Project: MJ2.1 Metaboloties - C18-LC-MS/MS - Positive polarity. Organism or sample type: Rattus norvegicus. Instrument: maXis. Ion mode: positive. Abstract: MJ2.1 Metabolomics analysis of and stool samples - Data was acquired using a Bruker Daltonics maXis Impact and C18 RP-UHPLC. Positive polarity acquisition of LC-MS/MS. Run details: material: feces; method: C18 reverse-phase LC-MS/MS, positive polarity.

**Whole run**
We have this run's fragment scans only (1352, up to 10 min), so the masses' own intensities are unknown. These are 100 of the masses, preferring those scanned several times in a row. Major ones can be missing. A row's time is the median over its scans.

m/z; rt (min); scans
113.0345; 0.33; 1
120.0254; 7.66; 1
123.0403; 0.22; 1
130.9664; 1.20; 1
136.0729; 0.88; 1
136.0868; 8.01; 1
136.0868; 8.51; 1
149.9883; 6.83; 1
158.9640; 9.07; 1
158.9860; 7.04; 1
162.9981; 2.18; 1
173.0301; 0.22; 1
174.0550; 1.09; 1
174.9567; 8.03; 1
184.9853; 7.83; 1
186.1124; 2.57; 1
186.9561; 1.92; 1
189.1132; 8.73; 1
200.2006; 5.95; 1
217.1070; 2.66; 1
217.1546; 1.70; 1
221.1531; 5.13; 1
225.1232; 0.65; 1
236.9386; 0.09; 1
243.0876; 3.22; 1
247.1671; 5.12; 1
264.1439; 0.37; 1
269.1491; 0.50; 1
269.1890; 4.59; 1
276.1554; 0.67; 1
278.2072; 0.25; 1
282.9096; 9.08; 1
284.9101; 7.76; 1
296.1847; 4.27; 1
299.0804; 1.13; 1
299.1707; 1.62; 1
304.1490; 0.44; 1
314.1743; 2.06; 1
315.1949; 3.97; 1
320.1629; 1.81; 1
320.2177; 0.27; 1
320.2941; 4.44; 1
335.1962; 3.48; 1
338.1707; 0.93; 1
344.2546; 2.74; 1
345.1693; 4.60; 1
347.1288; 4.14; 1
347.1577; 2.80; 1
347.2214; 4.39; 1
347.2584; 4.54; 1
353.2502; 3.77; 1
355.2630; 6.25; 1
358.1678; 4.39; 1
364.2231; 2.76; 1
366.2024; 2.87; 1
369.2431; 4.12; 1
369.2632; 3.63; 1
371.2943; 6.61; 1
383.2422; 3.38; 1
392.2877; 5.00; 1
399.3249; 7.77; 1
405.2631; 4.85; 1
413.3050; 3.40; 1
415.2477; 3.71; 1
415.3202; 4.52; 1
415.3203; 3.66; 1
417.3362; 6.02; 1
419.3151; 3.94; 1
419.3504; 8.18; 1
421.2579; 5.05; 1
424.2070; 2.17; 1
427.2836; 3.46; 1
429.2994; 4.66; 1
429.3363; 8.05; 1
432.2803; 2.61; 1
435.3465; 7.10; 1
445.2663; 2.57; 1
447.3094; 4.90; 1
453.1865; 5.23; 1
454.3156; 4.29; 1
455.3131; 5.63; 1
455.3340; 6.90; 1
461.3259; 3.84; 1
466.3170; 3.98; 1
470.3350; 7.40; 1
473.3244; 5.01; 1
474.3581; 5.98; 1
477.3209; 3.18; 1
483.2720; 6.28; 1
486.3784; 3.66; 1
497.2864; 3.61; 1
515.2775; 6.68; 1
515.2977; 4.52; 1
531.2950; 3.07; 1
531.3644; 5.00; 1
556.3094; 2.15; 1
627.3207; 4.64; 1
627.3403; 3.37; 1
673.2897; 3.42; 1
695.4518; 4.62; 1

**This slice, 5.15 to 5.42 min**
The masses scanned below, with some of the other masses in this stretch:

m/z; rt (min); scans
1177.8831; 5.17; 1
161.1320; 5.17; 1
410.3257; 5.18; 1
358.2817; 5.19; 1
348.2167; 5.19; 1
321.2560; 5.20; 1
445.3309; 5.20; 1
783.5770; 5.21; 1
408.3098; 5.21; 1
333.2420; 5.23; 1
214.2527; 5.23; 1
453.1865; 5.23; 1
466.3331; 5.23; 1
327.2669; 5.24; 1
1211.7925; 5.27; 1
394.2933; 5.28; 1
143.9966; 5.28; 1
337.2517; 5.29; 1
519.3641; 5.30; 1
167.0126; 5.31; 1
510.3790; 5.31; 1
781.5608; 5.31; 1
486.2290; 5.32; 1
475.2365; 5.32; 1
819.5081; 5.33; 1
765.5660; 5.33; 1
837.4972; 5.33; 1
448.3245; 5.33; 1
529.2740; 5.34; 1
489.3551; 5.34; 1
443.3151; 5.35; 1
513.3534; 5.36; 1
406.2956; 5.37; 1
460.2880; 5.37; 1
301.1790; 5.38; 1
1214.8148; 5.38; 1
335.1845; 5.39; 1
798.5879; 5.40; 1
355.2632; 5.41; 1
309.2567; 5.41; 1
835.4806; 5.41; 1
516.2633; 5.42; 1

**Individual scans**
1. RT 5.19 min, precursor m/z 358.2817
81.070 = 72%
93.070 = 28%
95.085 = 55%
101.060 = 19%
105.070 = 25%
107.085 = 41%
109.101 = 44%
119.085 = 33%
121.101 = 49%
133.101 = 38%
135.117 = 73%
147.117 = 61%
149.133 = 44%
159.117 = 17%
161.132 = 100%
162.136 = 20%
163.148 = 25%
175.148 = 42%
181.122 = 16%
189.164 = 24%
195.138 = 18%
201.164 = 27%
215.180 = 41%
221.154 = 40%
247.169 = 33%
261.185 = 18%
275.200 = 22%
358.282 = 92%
Small ions: 163.148 C12H19+, 161.132 C12H17+, 149.133 C11H17+, 147.117 C11H15+, 135.117 C10H15+, 133.101 C10H13+, 121.101 C9H13+, 119.085 C9H11+, 109.101 C8H13+, 107.085 C8H11+, 105.070 C8H9+, 95.085 C7H11+, 93.070 C7H9+, 81.070 C6H9+.

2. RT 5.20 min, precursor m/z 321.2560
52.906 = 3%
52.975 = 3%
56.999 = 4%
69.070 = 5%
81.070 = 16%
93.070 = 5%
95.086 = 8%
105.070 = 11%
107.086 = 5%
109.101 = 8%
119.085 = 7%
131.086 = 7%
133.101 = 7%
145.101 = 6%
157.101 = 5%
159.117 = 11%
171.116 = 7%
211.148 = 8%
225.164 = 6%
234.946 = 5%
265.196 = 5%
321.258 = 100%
Tentative composition C24H33+. Estimated probability 0.87.
Peaks: m/z 321.258 precursor | m/z 265.196 C20H25+ (loss of C4H8) | m/z 225.164 C17H21+ (loss of C7H12) | m/z 211.148 C16H19+ (loss of C8H14) | m/z 171.116 C13H15+ (loss of C11H18) | m/z 159.117 C12H15+ (loss of C12H18) | m/z 157.101 C12H13+ (loss of C12H20) | m/z 145.101 C11H13+ (loss of C13H20) | m/z 133.101 C10H13+ (loss of C14H20) | m/z 131.086 C10H11+ (loss of C14H22) | m/z 119.085 C9H11+ | m/z 109.101 C8H13+ | m/z 107.086 C8H11+ | m/z 105.070 C8H9+ | m/z 95.086 C7H11+ | m/z 93.070 C7H9+ | m/z 81.070 C6H9+ | m/z 69.070 C5H9+

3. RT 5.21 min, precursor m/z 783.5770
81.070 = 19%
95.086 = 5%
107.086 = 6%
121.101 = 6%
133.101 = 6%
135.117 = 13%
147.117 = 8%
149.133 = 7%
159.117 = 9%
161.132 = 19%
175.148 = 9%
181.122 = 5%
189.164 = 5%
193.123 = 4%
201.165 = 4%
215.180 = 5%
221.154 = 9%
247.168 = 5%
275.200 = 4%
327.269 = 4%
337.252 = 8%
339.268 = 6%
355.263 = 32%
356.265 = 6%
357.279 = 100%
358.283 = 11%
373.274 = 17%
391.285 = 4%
Tentative composition C48H79O8+. Estimated probability 0.58.
Chance of each structure for C48H78O8 [M+H]+: CC(CCC(=O)O)C1CCC2C3C(O)CC4CC(OC(=O)CCC(C)C5CCC6C7C(O)CC8CC(O)CCC8(C)C7CC(O)C56C)CCC4(C)C3CCC12C (0.08) | CC(CCC(=O)OC1CCC2(C)C(C1)CC(O)C1C2CC(O)C2(C)C(C(C)CCC(=O)O)CCC12)C1CCC2C3CCC4CC(O)CCC4(C)C3CC(O)C12C (0.03) | none of these (0.89)
Peaks: m/z 391.285 C24H39O4+ | m/z 373.274 C24H37O3+ | m/z 357.279 C24H37O2+ | m/z 355.263 C24H35O2+ | m/z 339.268 C24H35O+ | m/z 337.252 C24H33O+ | m/z 327.269 C23H35O+ | m/z 221.154 C14H21O2+ | m/z 215.180 C16H23+ | m/z 201.165 C15H21+ | m/z 189.164 C14H21+ | m/z 181.122 C11H17O2+ | m/z 175.148 C13H19+ | m/z 161.132 C12H17+ | m/z 159.117 C12H15+ | m/z 149.133 C11H17+ | m/z 147.117 C11H15+ | m/z 135.117 C10H15+ | m/z 133.101 C10H13+ | m/z 121.101 C9H13+ | m/z 107.086 C8H11+ | m/z 95.086 C7H11+ | m/z 81.070 C6H9+

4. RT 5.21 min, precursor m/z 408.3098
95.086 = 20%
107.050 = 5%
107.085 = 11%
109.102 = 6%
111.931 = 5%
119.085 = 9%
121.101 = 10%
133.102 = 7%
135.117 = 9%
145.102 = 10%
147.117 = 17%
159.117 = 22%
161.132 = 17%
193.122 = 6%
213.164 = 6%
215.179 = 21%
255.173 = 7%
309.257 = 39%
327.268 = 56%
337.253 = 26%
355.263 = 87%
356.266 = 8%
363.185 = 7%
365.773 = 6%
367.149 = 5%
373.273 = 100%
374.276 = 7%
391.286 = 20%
Tentatively 12-Ketolithocholic acid, CC(CCC(=O)O)C1CCC2C3CCC4CC(O)CCC4(C)C3CC(=O)C12C (C24H38O4, [M+NH4]+). Estimated probability 0.55. Likely class: Steroids and steroid derivatives.
Chance of each structure for C24H38O4 [M+NH4]+: 12-Ketolithocholic acid, CC(CCC(=O)O)C1CCC2C3CCC4CC(O)CCC4(C)C3CC(=O)C12C (0.55) | 7beta-Hydroxy-12-oxo-5beta-cholan-24-oic Acid, CC(CCC(=O)O)C1CCC2C3C(O)CC4CCCCC4(C)C3CC(=O)C12C (0.07) | 3a,7k-chenodeoxy-cholic-acid, CC(CCC(=O)O)C1CCC2C3C(=O)CC4CC(O)CCC4(C)C3CCC12C (0.06) | none of these (0.32)
Peaks: m/z 391.286 C24H39O4+ (loss of NH3) | m/z 373.273 C24H37O3+ (loss of H2O + NH3) | m/z 355.263 C24H35O2+ (loss of 2 H2O + NH3) | m/z 337.253 C24H33O+ | m/z 327.268 C23H35O+ | m/z 309.257 C23H33+ | m/z 215.179 C16H23+ (loss of C8H19NO4) | m/z 213.164 C16H21+ | m/z 193.122 C12H17O2+ | m/z 161.132 C12H17+ | m/z 159.117 C12H15+ | m/z 147.117 C11H15+ | m/z 145.102 C11H13+ | m/z 135.117 C10H15+ | m/z 133.102 C10H13+ | m/z 121.101 C9H13+ | m/z 119.085 C9H11+ | m/z 109.102 C8H13+ | m/z 107.085 C8H11+ | m/z 107.050 C7H7O+ | m/z 95.086 C7H11+

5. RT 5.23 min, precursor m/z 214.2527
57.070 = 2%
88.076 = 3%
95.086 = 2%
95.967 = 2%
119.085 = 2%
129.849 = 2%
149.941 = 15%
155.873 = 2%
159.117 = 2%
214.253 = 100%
Tentative composition C14H32N+.

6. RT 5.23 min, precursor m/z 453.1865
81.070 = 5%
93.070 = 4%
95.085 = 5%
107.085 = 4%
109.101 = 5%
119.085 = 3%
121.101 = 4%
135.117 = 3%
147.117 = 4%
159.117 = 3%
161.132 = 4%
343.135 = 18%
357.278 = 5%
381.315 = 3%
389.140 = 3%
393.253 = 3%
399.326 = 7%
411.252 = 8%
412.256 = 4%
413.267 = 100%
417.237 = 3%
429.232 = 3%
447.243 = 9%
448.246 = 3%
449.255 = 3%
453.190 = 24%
Small ions: 109.101 C8H13+, 95.085 C7H11+, 81.070 C6H9+.

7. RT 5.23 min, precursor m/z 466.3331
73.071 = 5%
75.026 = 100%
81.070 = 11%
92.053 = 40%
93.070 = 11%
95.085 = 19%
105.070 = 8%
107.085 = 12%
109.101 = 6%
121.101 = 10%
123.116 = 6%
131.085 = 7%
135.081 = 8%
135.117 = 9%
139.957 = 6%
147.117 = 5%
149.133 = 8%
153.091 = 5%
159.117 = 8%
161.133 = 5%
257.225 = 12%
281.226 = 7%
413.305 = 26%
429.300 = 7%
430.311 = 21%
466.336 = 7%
Tentatively CSCCNC(=O)CCC(C)C1CCC2C3C(O)CC4CC(O)CCC4(C)C3CCC12C or a related isomer (C27H47NO3S, [M+H]+). Estimated probability 0.50. Likely class: Steroids and steroid derivatives. A better scan would help confirm this.
Chance of each structure for C27H47NO3S [M+H]+: CSCCNC(=O)CCC(C)C1CCC2C3C(O)CC4CC(O)CCC4(C)C3CCC12C (0.16) | CSCCNC(=O)CCC(C)C1CCC2C3CCC4CC(O)CCC4(C)C3CC(O)C12C (0.06) | CSCCNC(=O)CCC(C)C1CCC2C3CC(O)C4CC(O)CCC4(C)C3CCC12C (in silico) (0.04) | none of these (0.74)
Peaks: m/z 466.336 precursor | m/z 257.225 C19H29+ | m/z 161.133 C12H17+ | m/z 159.117 C12H15+ | m/z 153.091 C9H13O2+ | m/z 149.133 C11H17+ | m/z 147.117 C11H15+ | m/z 135.117 C10H15+ | m/z 135.081 C9H11O+ | m/z 131.085 C10H11+ | m/z 121.101 C9H13+ | m/z 109.101 C8H13+ | m/z 107.085 C8H11+ | m/z 105.070 C8H9+ | m/z 95.085 C7H11+ | m/z 93.070 C7H9+ | m/z 92.053 C3H10NS+ | m/z 81.070 C6H9+ | m/z 75.026 C3H7S+

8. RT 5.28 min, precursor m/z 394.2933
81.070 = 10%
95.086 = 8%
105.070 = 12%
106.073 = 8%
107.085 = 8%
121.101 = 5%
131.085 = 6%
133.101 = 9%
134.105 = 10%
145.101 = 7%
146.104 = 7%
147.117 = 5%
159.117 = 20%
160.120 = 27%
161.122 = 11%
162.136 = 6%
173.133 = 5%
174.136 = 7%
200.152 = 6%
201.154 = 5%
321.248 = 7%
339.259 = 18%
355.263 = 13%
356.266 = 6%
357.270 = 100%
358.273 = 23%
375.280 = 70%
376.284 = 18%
Small ions: 159.117 C12H15+, 147.117 C11H15+, 145.101 C11H13+, 133.101 C10H13+, 131.085 C10H11+, 107.085 C8H11+, 105.070 C8H9+, 95.086 C7H11+, 81.070 C6H9+.

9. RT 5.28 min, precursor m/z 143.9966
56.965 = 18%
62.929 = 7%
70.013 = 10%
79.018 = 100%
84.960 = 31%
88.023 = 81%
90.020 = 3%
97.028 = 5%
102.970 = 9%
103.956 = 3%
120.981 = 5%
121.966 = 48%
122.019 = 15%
Small ions: 97.028 C5H5O2+, 79.018 C5H3O+.

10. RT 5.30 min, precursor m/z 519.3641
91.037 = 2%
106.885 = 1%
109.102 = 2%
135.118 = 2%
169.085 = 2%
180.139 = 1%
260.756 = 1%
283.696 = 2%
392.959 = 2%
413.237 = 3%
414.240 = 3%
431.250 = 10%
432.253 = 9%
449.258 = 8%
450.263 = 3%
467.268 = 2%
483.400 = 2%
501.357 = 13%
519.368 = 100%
Likely formula C29H52O6 ([M+Na]+, ion C29H52NaO6+).

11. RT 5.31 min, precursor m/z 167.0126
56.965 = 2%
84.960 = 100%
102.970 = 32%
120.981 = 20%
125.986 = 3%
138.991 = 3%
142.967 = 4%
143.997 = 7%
Likely inorganic or metal-containing ion. Estimated probability 0.80.

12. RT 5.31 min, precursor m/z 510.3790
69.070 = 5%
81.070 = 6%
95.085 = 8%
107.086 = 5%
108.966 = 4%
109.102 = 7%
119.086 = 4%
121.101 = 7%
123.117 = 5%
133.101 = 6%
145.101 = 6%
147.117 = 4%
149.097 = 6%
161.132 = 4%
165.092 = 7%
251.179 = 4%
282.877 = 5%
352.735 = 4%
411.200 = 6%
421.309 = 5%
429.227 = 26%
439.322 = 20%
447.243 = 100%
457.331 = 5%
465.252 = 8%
Tentative composition C29H52NO6+. A better scan would help confirm this. Much of the strong signal is not assigned to this ion.

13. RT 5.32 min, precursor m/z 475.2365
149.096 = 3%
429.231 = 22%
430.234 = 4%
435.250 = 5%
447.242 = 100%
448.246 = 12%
Neutral losses: CO to 447.242, CH2O2 to 429.231. Ranked ion formulas (unconfirmed): C32H31N2O2+ 0.16.

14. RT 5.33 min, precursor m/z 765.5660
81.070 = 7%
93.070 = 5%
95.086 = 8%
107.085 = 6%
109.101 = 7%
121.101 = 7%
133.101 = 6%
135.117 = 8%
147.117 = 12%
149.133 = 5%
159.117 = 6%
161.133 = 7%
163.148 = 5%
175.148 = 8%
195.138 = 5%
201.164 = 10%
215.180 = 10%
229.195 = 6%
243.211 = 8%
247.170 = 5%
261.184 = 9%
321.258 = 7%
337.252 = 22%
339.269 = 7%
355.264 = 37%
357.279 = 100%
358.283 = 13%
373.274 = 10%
Tentatively CC(CCC(=O)OC1CCC2(C)C(C1)CC(O)C1C2CCC2(C)C(C(C)CCC(=O)O)CCC12)C1CCC2C3C(=O)CC4CC(O)CCC4(C)C3CCC12C or a related isomer (C48H76O7, [M+H]+). Estimated probability 0.51. Likely class: Steroids and steroid derivatives. A better scan would help confirm this.
Chance of each structure: CC(CCC(=O)OC1CCC2(C)C(C1)CC(O)C1C2CCC2(C)C(C(C)CCC(=O)O)CCC12)C1CCC2C3C(=O)CC4CC(O)CCC4(C)C3CCC12C as [M+H]+ (0.22) | CC(CCC(=O)O)C1CCC2C3C(O)CC4CC(OC(=O)CCC(C)C5CCC6C7C(O)CC8CC(O)CCC8(C)C7CC(O)C56C)CCC4(C)C3CCC12C as [M+H-H2O]+ (0.07) | CC(CCC(=O)OC1CCC2(C)C(CCC3C2CC(O)C2(C)C(C(C)CCC(=O)O)CCC32)C1)C1CCC2C3CCC4CC(O)CCC4(C)C3CC(=O)C12C as [M+H]+ (0.04) | none of these (0.67)
Peaks: m/z 373.274 C24H37O3+ | m/z 357.279 C24H37O2+ | m/z 355.264 C24H35O2+ | m/z 339.269 C24H35O+ | m/z 337.252 C24H33O+ | m/z 321.258 C24H33+ | m/z 261.184 C17H25O2+ | m/z 247.170 C16H23O2+ | m/z 243.211 C18H27+ | m/z 229.195 C17H25+ | m/z 215.180 C16H23+ | m/z 201.164 C15H21+ | m/z 195.138 C12H19O2+ | m/z 175.148 C13H19+ | m/z 163.148 C12H19+ | m/z 161.133 C12H17+ | m/z 159.117 C12H15+ | m/z 149.133 C11H17+ | m/z 147.117 C11H15+ | m/z 135.117 C10H15+ | m/z 133.101 C10H13+ | m/z 121.101 C9H13+ | m/z 109.101 C8H13+ | m/z 107.085 C8H11+ | m/z 95.086 C7H11+ | m/z 93.070 C7H9+ | m/z 81.070 C6H9+

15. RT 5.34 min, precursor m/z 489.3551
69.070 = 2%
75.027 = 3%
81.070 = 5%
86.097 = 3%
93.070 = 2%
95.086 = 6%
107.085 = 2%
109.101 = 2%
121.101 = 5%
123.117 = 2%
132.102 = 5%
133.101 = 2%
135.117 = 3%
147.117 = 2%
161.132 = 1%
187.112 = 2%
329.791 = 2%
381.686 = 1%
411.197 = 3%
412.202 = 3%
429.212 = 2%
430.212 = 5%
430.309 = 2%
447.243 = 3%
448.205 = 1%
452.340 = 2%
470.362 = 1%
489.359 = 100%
Small ions: 161.132 C12H17+, 147.117 C11H15+, 135.117 C10H15+, 133.101 C10H13+, 123.117 C9H15+, 121.101 C9H13+, 109.101 C8H13+, 107.085 C8H11+, 95.086 C7H11+, 93.070 C7H9+, 86.097 C5H12N+, 81.070 C6H9+, 69.070 C5H9+. Possible markers: 86.097 (leucine or isoleucine immonium).

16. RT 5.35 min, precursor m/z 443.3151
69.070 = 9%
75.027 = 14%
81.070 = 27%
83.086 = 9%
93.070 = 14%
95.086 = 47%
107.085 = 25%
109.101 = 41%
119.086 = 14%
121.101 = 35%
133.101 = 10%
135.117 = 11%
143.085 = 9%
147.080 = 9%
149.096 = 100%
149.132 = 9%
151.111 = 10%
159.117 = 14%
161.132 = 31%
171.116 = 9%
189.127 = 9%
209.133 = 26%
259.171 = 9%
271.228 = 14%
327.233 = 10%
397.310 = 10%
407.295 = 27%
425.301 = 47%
Tentative composition C28H43O4+. Estimated probability 0.50.
Peaks: m/z 407.295 C28H39O2+ (loss of 2 H2O) | m/z 397.310 C27H41O2+ (loss of CH2O2) | m/z 327.233 C22H31O2+ (loss of C6H12O2) | m/z 271.228 C16H31O3+ (loss of C12H12O) | m/z 209.133 C16H17+ | m/z 189.127 C13H17O+ | m/z 171.116 C13H15+ | m/z 161.132 C12H17+ | m/z 159.117 C12H15+ | m/z 151.111 C10H15O+ | m/z 149.132 C11H17+ | m/z 149.096 C10H13O+ | m/z 147.080 C10H11O+ | m/z 143.085 C11H11+ | m/z 135.117 C10H15+ | m/z 133.101 C10H13+ | m/z 121.101 C9H13+ | m/z 119.086 C9H11+ | m/z 109.101 C8H13+ | m/z 107.085 C8H11+ | m/z 95.086 C7H11+ | m/z 93.070 C7H9+ | m/z 83.086 C6H11+ | m/z 81.070 C6H9+ | m/z 69.070 C5H9+

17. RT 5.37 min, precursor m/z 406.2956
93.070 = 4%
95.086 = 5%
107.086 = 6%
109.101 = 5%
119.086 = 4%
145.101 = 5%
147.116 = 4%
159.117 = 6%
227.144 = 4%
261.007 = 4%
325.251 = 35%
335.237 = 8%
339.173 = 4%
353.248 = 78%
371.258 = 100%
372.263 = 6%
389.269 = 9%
The ion is C24H40NO4+. Estimated probability 1.00. Likely class: Steroids and steroid derivatives.
Peaks: m/z 389.269 C24H37O4+ (loss of NH3) | m/z 371.258 C24H35O3+ (loss of H2O + NH3) | m/z 353.248 C24H33O2+ (loss of 2 H2O + NH3) | m/z 335.237 C24H31O+ | m/z 325.251 C23H33O+ | m/z 159.117 C12H15+ | m/z 147.116 C11H15+ | m/z 145.101 C11H13+ | m/z 119.086 C9H11+ | m/z 109.101 C8H13+ | m/z 107.086 C8H11+ | m/z 95.086 C7H11+ | m/z 93.070 C7H9+

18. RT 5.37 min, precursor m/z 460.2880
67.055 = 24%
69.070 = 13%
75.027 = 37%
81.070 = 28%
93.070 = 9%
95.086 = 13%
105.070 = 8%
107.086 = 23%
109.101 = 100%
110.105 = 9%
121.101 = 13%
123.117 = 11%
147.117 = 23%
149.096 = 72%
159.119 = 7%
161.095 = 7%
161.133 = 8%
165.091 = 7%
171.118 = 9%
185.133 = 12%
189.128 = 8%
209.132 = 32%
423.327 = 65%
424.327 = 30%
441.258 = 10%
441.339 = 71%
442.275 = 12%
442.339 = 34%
Small ions: 161.133 C12H17+, 149.096 C10H13O+, 147.117 C11H15+, 123.117 C9H15+, 121.101 C9H13+, 109.101 C8H13+, 107.086 C8H11+, 105.070 C8H9+, 95.086 C7H11+, 93.070 C7H9+, 81.070 C6H9+, 69.070 C5H9+, 67.055 C5H7+.

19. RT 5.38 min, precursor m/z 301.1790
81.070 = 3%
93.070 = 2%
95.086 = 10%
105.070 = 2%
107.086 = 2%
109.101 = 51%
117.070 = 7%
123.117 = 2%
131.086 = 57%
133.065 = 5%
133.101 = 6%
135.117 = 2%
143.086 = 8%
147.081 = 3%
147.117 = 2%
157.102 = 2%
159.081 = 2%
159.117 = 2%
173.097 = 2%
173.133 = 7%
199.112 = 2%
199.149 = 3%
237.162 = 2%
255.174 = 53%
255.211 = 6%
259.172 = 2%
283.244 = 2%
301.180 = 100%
The ion is C19H25O3+. Estimated probability 1.00. Likely class: Prenol lipids.
Peaks: m/z 301.180 precursor | m/z 255.174 C18H23O+ (loss of CH2O2) | m/z 199.149 C15H19+ (loss of C4H6O3) | m/z 199.112 C14H15O+ (loss of C5H10O2) | m/z 173.133 C13H17+ (loss of C6H8O3) | m/z 147.081 C10H11O+ (loss of C9H14O2) | m/z 143.086 C11H11+ (loss of C8H14O3) | m/z 133.101 C10H13+ (loss of C9H12O3) | m/z 133.065 C9H9O+ (loss of C10H16O2) | m/z 131.086 C10H11+ (loss of C9H14O3) | m/z 117.070 C9H9+ (loss of C10H16O3) | m/z 109.101 C8H13+ (loss of C11H12O3) | m/z 95.086 C7H11+ | m/z 81.070 C6H9+

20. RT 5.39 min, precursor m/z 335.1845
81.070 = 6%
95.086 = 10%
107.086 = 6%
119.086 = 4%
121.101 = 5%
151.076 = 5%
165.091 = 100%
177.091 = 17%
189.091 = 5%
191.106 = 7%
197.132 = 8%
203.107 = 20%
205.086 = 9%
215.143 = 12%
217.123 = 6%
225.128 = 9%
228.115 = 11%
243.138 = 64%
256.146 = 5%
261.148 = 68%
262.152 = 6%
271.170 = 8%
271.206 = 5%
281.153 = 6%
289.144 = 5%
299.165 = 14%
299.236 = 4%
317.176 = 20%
The ion is C19H27O5+. Estimated probability 0.99. Likely class: Benzopyrans.
Peaks: m/z 317.176 C19H25O4+ (loss of H2O) | m/z 299.165 C19H23O3+ (loss of 2 H2O) | m/z 289.144 C17H21O4+ (loss of C2H6O) | m/z 281.153 C19H21O2+ (loss of 3 H2O) | m/z 271.170 C18H23O2+ (loss of CH2O2 + H2O) | m/z 261.148 C16H21O3+ (loss of C3H6O2) | m/z 243.138 C16H19O2+ (loss of C3H8O3) | m/z 228.115 C15H16O2+• | m/z 225.128 C16H17O+ | m/z 217.123 C14H17O2+ (loss of C5H10O3) | m/z 215.143 C15H19O+ (loss of C4H8O4) | m/z 205.086 C12H13O3+ (loss of C7H14O2) | m/z 203.107 C13H15O2+ (loss of C6H12O3) | m/z 197.132 C15H17+ (loss of C4H10O5) | m/z 191.106 C12H15O2+ (loss of C7H12O3) | m/z 189.091 C12H13O2+ (loss of C7H14O3) | m/z 177.091 C11H13O2+ (loss of C8H14O3) | m/z 165.091 C10H13O2+ (loss of C9H14O3) | m/z 151.076 C9H11O2+ (loss of C10H16O3) | m/z 121.101 C9H13+ | m/z 119.086 C9H11+ | m/z 107.086 C8H11+ | m/z 95.086 C7H11+ | m/z 81.070 C6H9+

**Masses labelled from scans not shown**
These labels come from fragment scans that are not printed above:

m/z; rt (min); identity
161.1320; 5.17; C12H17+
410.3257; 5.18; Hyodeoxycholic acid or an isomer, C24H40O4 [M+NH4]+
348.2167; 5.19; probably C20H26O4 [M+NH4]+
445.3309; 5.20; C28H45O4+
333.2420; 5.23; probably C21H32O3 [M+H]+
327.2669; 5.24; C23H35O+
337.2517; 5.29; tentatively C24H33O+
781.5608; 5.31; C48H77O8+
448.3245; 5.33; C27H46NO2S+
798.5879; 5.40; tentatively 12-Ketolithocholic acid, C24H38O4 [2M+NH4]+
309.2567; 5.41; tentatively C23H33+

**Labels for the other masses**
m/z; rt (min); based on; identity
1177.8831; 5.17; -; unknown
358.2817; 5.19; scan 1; unknown
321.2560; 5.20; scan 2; tentatively C24H33+
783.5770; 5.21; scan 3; tentatively C48H79O8+
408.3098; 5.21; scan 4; tentatively 12-Ketolithocholic acid, C24H38O4 [M+NH4]+
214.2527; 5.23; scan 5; tentatively C14H32N+
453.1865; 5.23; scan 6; unknown
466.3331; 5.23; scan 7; tentatively CSCCNC(=O)CCC(C)C1CCC2C3C(O)CC4CC(O)CCC4(C)C3CCC12C or an isomer, C27H47NO3S [M+H]+
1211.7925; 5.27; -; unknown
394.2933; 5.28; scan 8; unknown
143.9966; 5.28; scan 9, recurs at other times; unknown (perhaps background, or a peak's tail)
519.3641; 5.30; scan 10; probably C29H52O6 [M+Na]+
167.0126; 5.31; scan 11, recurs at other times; probably an inorganic or metal-containing ion (perhaps background, or a peak's tail)
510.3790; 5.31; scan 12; tentatively C29H52NO6+ (the spectrum may be mixed)
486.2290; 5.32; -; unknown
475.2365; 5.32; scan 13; unknown
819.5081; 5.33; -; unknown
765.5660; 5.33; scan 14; tentatively CC(CCC(=O)OC1CCC2(C)C(C1)CC(O)C1C2CCC2(C)C(C(C)CCC(=O)O)CCC12)C1CCC2C3C(=O)CC4CC(O)CCC4(C)C3CCC12C or an isomer, C48H76O7 [M+H]+
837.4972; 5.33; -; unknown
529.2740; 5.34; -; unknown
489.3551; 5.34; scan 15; unknown
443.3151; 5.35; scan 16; tentatively C28H43O4+
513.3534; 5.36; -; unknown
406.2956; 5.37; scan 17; C24H40NO4+
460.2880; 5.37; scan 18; unknown
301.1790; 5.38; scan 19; C19H25O3+
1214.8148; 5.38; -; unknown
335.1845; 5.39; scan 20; C19H27O5+
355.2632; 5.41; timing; probably [M+H-2H2O]+ of the molecule that gives 798.5879 (tentatively 12-Ketolithocholic acid)
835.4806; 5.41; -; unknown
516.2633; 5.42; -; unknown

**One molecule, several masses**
- At 5.40 min, 2 masses probably come from one molecule, tentatively 12-Ketolithocholic acid (C24H38O4): 798.5879 [2M+NH4]+ and 355.2632 [M+H-2H2O]+.